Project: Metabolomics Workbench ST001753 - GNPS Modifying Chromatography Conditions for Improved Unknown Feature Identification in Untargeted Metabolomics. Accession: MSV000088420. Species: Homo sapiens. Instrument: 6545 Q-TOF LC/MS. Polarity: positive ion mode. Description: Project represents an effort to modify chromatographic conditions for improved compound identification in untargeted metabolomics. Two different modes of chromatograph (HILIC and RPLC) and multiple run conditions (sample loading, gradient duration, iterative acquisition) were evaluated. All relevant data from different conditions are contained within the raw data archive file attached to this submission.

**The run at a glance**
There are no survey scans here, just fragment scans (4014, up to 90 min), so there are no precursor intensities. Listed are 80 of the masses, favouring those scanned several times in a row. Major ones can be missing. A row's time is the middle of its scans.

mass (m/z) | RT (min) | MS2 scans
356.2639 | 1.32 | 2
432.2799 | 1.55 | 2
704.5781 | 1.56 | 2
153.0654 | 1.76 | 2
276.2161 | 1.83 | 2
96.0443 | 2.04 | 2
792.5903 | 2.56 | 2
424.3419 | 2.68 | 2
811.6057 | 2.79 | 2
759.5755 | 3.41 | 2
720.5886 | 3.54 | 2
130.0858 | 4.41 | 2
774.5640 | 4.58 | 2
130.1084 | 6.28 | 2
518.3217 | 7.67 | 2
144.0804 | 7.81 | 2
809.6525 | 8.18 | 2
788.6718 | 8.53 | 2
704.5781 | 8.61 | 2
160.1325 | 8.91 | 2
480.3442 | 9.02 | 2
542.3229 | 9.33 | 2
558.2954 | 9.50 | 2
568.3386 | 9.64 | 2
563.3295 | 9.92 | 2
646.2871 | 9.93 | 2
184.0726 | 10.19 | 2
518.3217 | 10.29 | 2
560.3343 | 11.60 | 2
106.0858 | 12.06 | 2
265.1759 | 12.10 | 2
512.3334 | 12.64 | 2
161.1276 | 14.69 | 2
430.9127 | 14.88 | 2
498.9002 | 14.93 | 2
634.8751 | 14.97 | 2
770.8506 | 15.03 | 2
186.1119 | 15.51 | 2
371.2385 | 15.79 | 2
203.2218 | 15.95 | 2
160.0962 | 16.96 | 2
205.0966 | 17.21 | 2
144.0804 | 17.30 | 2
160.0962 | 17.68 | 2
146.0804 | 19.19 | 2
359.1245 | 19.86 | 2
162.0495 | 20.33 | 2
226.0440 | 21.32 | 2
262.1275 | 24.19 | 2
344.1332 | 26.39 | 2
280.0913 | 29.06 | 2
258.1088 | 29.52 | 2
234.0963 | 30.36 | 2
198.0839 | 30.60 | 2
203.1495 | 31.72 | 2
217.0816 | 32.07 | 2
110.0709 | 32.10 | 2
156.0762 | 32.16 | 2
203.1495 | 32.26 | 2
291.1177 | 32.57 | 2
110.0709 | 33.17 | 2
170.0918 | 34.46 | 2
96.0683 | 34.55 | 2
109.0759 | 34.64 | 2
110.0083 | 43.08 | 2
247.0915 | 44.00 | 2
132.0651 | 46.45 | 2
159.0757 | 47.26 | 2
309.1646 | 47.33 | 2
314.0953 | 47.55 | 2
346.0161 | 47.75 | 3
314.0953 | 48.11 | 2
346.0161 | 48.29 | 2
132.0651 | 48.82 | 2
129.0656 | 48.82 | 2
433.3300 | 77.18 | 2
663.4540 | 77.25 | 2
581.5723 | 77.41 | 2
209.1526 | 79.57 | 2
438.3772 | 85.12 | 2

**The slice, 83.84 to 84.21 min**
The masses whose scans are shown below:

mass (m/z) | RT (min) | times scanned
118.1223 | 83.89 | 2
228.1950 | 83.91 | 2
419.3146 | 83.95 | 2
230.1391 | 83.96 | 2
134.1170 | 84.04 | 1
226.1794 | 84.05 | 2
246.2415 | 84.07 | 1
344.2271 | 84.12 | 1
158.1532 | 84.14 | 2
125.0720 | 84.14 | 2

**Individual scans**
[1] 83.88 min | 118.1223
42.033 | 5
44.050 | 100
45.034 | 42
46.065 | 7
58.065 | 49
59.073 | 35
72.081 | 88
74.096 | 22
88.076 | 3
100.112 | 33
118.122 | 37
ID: [M+H]+ of N,N-Diethylethanolamine (C6H15NO); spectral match. CCN(CC)CCO.
Peak formulas, by exact mass: 44.050 C2H6N+ (loss of C4H10O) | 45.034 C2H5O+ (loss of C4H11N) | 46.065 C2H8N+ (loss of C4H8O) | 58.065 C3H8N+ (loss of C3H8O) | 72.081 C4H10N+ (loss of C2H6O) | 74.096 C4H12N+ (loss of C2H4O) | 100.112 C6H14N+ (loss of H2O) | 118.122 precursor

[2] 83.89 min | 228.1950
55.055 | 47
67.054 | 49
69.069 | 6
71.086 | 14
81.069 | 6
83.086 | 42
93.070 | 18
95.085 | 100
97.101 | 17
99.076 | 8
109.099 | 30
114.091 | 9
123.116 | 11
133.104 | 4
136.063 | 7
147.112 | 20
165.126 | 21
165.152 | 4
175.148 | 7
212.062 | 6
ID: Composition C13H26NO2+; not identified further. Estimated probability 1.00.
Peak formulas, by exact mass: 55.055 C4H7+ | 67.054 C5H7+ | 71.086 C5H11+ | 81.069 C6H9+ | 83.086 C6H11+ | 93.070 C7H9+ | 95.085 C7H11+ | 97.101 C7H13+ | 114.091 C6H12NO+ | 123.116 C9H15+ | 165.126 C11H17O+ | 175.148 C13H19+ (loss of 2 H2O + NH3)

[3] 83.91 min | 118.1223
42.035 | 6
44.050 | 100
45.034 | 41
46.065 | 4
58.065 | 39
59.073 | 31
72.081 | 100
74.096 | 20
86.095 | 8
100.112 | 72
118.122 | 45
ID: [M+H]+ of N,N-Diethylethanolamine (C6H15NO); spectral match. CCN(CC)CCO.
Peak formulas, by exact mass: 44.050 C2H6N+ (loss of C4H10O) | 46.065 C2H8N+ (loss of C4H8O) | 58.065 C3H8N+ (loss of C3H8O) | 72.081 C4H10N+ (loss of C2H6O) | 74.096 C4H12N+ (loss of C2H4O) | 100.112 C6H14N+ (loss of H2O) | 118.122 precursor

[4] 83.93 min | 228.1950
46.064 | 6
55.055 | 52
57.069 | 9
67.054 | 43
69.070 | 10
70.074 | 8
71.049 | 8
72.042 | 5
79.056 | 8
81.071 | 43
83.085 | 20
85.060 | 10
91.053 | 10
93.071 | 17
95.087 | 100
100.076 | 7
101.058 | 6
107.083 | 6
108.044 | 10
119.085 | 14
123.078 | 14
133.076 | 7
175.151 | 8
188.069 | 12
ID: Composition C13H26NO2+; not identified further. Estimated probability 1.00.
Peak formulas, by exact mass: 46.064 C2H8N+ | 55.055 C4H7+ | 57.069 C4H9+ | 67.054 C5H7+ | 69.070 C5H9+ | 71.049 C4H7O+ | 81.071 C6H9+ | 83.085 C6H11+ | 91.053 C7H7+ | 93.071 C7H9+ | 100.076 C5H10NO+ | 119.085 C9H11+

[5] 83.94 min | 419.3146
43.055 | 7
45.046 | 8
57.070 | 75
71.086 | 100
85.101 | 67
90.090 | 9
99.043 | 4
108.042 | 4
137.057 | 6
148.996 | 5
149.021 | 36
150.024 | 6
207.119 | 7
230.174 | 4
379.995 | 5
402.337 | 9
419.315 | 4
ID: Best ion formula, uncertain: C26H43O4+. This spectrum alone may not be enough to confirm it. Estimated probability 0.73.
Peak formulas, by exact mass: 43.055 C3H7+ | 57.070 C4H9+ | 71.086 C5H11+ | 85.101 C6H13+ | 99.043 C5H7O2+ | 419.315 precursor

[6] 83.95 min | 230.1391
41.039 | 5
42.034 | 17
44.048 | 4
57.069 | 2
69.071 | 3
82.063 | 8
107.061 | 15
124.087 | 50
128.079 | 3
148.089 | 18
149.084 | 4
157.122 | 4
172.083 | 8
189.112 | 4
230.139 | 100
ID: Composition C12H16N5+; not identified further. Estimated probability 0.94.
Peak formulas, by exact mass: 41.039 C3H5+ | 42.034 C2H4N+ | 44.048 C2H6N+ | 69.071 C5H9+ | 107.061 C6H7N2+ | 124.087 C6H10N3+ | 230.139 precursor

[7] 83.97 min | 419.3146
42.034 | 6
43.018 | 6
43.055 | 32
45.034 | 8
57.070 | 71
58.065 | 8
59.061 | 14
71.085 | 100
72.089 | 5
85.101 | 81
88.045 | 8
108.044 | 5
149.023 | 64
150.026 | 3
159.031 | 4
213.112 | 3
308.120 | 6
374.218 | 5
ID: [M+H]+, C26H42O4, CC(CCOC(=O)c1ccccc1C(=O)OCCC(C)CC(C)(C)C)CC(C)(C)C, Bis(3,5,5-trimethylhexyl) phthalate [level 2] A positional isomer or stereoisomer could give the same spectrum.
Peak formulas, by exact mass: 43.055 C3H7+ | 57.070 C4H9+ | 71.085 C5H11+ | 85.101 C6H13+ | 149.023 C8H5O3+

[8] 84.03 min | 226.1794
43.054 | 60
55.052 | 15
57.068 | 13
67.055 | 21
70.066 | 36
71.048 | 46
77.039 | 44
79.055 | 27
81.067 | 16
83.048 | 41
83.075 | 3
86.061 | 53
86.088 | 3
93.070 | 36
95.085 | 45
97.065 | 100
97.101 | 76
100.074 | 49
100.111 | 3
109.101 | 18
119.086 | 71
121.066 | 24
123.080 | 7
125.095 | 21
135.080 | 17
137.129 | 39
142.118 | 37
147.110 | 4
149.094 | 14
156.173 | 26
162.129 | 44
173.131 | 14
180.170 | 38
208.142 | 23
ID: Composition C13H24NO2+; not identified further. Estimated probability 0.97.
Peak formulas, by exact mass: 43.054 C3H7+ | 71.048 C4H7O+ | 77.039 C6H5+ | 83.048 C5H7O+ | 93.070 C7H9+ | 95.085 C7H11+ | 97.065 C6H9O+ | 97.101 C7H13+ | 109.101 C8H13+ | 119.086 C9H11+ | 123.080 C8H11O+ | 125.095 C8H13O+

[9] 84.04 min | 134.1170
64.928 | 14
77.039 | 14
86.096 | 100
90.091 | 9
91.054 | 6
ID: C6H16NO2+; most likely C6H15NO2 as [M+H]+. No structure assigned. Estimated probability 0.93.
Peak formulas, by exact mass: 86.096 C5H12N+ (loss of CH4O2) | 90.091 C4H12NO+ (loss of C2H4O)

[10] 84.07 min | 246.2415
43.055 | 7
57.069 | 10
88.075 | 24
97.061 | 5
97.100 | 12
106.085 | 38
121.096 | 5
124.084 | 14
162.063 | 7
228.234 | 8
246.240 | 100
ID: Low-mass fragments fit 106.085 C4H12NO2+, 88.075 C4H10NO+, 57.069 C4H9+, 43.055 C3H7+. Formula: undetermined. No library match.

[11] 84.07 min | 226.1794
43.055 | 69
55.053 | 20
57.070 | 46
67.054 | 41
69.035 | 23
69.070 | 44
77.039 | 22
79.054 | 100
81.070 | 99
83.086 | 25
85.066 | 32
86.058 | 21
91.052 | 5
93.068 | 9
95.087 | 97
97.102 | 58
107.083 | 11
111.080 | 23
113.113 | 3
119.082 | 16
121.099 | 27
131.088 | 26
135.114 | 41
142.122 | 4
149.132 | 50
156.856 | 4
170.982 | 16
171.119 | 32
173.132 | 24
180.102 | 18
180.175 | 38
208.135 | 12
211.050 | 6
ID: Composition C13H24NO2+; not identified further. Estimated probability 0.95.
Peak formulas, by exact mass: 55.053 C4H7+ | 57.070 C4H9+ | 67.054 C5H7+ | 69.070 C5H9+ | 77.039 C6H5+ | 79.054 C6H7+ | 81.070 C6H9+ | 83.086 C6H11+ | 97.102 C7H13+ | 111.080 C7H11O+ | 149.132 C11H17+ (loss of C2H7NO2) | 173.132 C13H17+ (loss of 2 H2O + NH3) | 180.175 C12H22N+ (loss of CH2O2)

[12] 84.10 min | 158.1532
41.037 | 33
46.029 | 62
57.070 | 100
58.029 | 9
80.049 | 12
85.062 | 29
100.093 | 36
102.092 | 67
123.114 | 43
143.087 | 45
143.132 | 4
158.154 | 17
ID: C9H20NO+; most likely C9H19NO as [M+H]+. No structure assigned. Estimated probability 0.93.
Peak formulas, by exact mass: 46.029 CH4NO+ | 57.070 C4H9+ | 58.029 C2H4NO+ | 102.092 C5H12NO+ (loss of C4H8) | 158.154 precursor

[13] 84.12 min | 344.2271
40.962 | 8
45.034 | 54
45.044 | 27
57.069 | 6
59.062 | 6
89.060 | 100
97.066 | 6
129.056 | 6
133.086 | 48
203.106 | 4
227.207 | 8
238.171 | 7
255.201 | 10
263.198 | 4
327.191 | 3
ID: Low-mass fragments fit 133.086 C6H13O3+, 89.060 C4H9O2+, 45.034 C2H5O+. Formula: undetermined. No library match.

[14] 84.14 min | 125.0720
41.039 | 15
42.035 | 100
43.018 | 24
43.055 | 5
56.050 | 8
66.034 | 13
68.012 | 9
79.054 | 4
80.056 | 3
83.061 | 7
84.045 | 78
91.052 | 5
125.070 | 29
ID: Composition C6H9N2O+; not identified further. Estimated probability 0.91.
Peak formulas, by exact mass: 41.039 C3H5+ (loss of C3H4N2O) | 42.035 C2H4N+ (loss of C4H5NO) | 43.018 C2H3O+ (loss of C4H6N2) | 43.055 C3H7+ (loss of C3H2N2O) | 56.050 C3H6N+ (loss of C3H3NO) | 66.034 C4H4N+ (loss of C2H5NO) | 68.012 C3H2NO+ (loss of C3H7N) | 83.061 C4H7N2+ (loss of C2H2O) | 84.045 C4H6NO+ (loss of C2H3N) | 125.070 precursor

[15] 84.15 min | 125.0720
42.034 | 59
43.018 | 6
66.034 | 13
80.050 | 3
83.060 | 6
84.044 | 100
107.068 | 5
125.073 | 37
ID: Composition C6H9N2O+; not identified further. Estimated probability 0.91.
Peak formulas, by exact mass: 42.034 C2H4N+ (loss of C4H5NO) | 43.018 C2H3O+ (loss of C4H6N2) | 66.034 C4H4N+ (loss of C2H5NO) | 83.060 C4H7N2+ (loss of C2H2O) | 84.044 C4H6NO+ (loss of C2H3N)

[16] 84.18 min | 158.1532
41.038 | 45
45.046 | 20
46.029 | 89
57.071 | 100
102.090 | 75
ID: C9H20NO+; most likely C9H19NO as [M+H]+. No structure assigned. Estimated probability 0.99. Likely class: Carboxylic acids and derivatives.
Peak formulas, by exact mass: 41.038 C3H5+ | 46.029 CH4NO+ | 57.071 C4H9+

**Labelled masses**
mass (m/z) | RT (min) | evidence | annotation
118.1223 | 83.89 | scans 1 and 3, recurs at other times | putatively N,N-Diethylethanolamine, C6H15NO [M+H]+, usually a lab contaminant (perhaps background, or a peak's tail)
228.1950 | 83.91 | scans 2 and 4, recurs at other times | C13H26NO2+ (perhaps background, or a peak's tail)
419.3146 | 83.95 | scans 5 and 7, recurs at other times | putatively Bis(3,5,5-trimethylhexyl) phthalate or an isomer, C26H42O4 [M+H]+, usually a lab contaminant (perhaps background, or a peak's tail)
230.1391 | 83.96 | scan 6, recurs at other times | C12H16N5+ (perhaps background, or a peak's tail)
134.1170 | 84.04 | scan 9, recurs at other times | probably C6H15NO2 [M+H]+ (perhaps background, or a peak's tail)
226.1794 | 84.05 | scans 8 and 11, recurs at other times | C13H24NO2+ (perhaps background, or a peak's tail)
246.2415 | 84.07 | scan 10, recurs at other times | unlabelled (perhaps background, or a peak's tail)
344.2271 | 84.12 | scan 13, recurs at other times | unlabelled (perhaps background, or a peak's tail)
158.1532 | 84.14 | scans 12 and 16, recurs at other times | probably C9H19NO [M+H]+ (perhaps background, or a peak's tail)
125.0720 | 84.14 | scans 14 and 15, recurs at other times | C6H9N2O+ (perhaps background, or a peak's tail)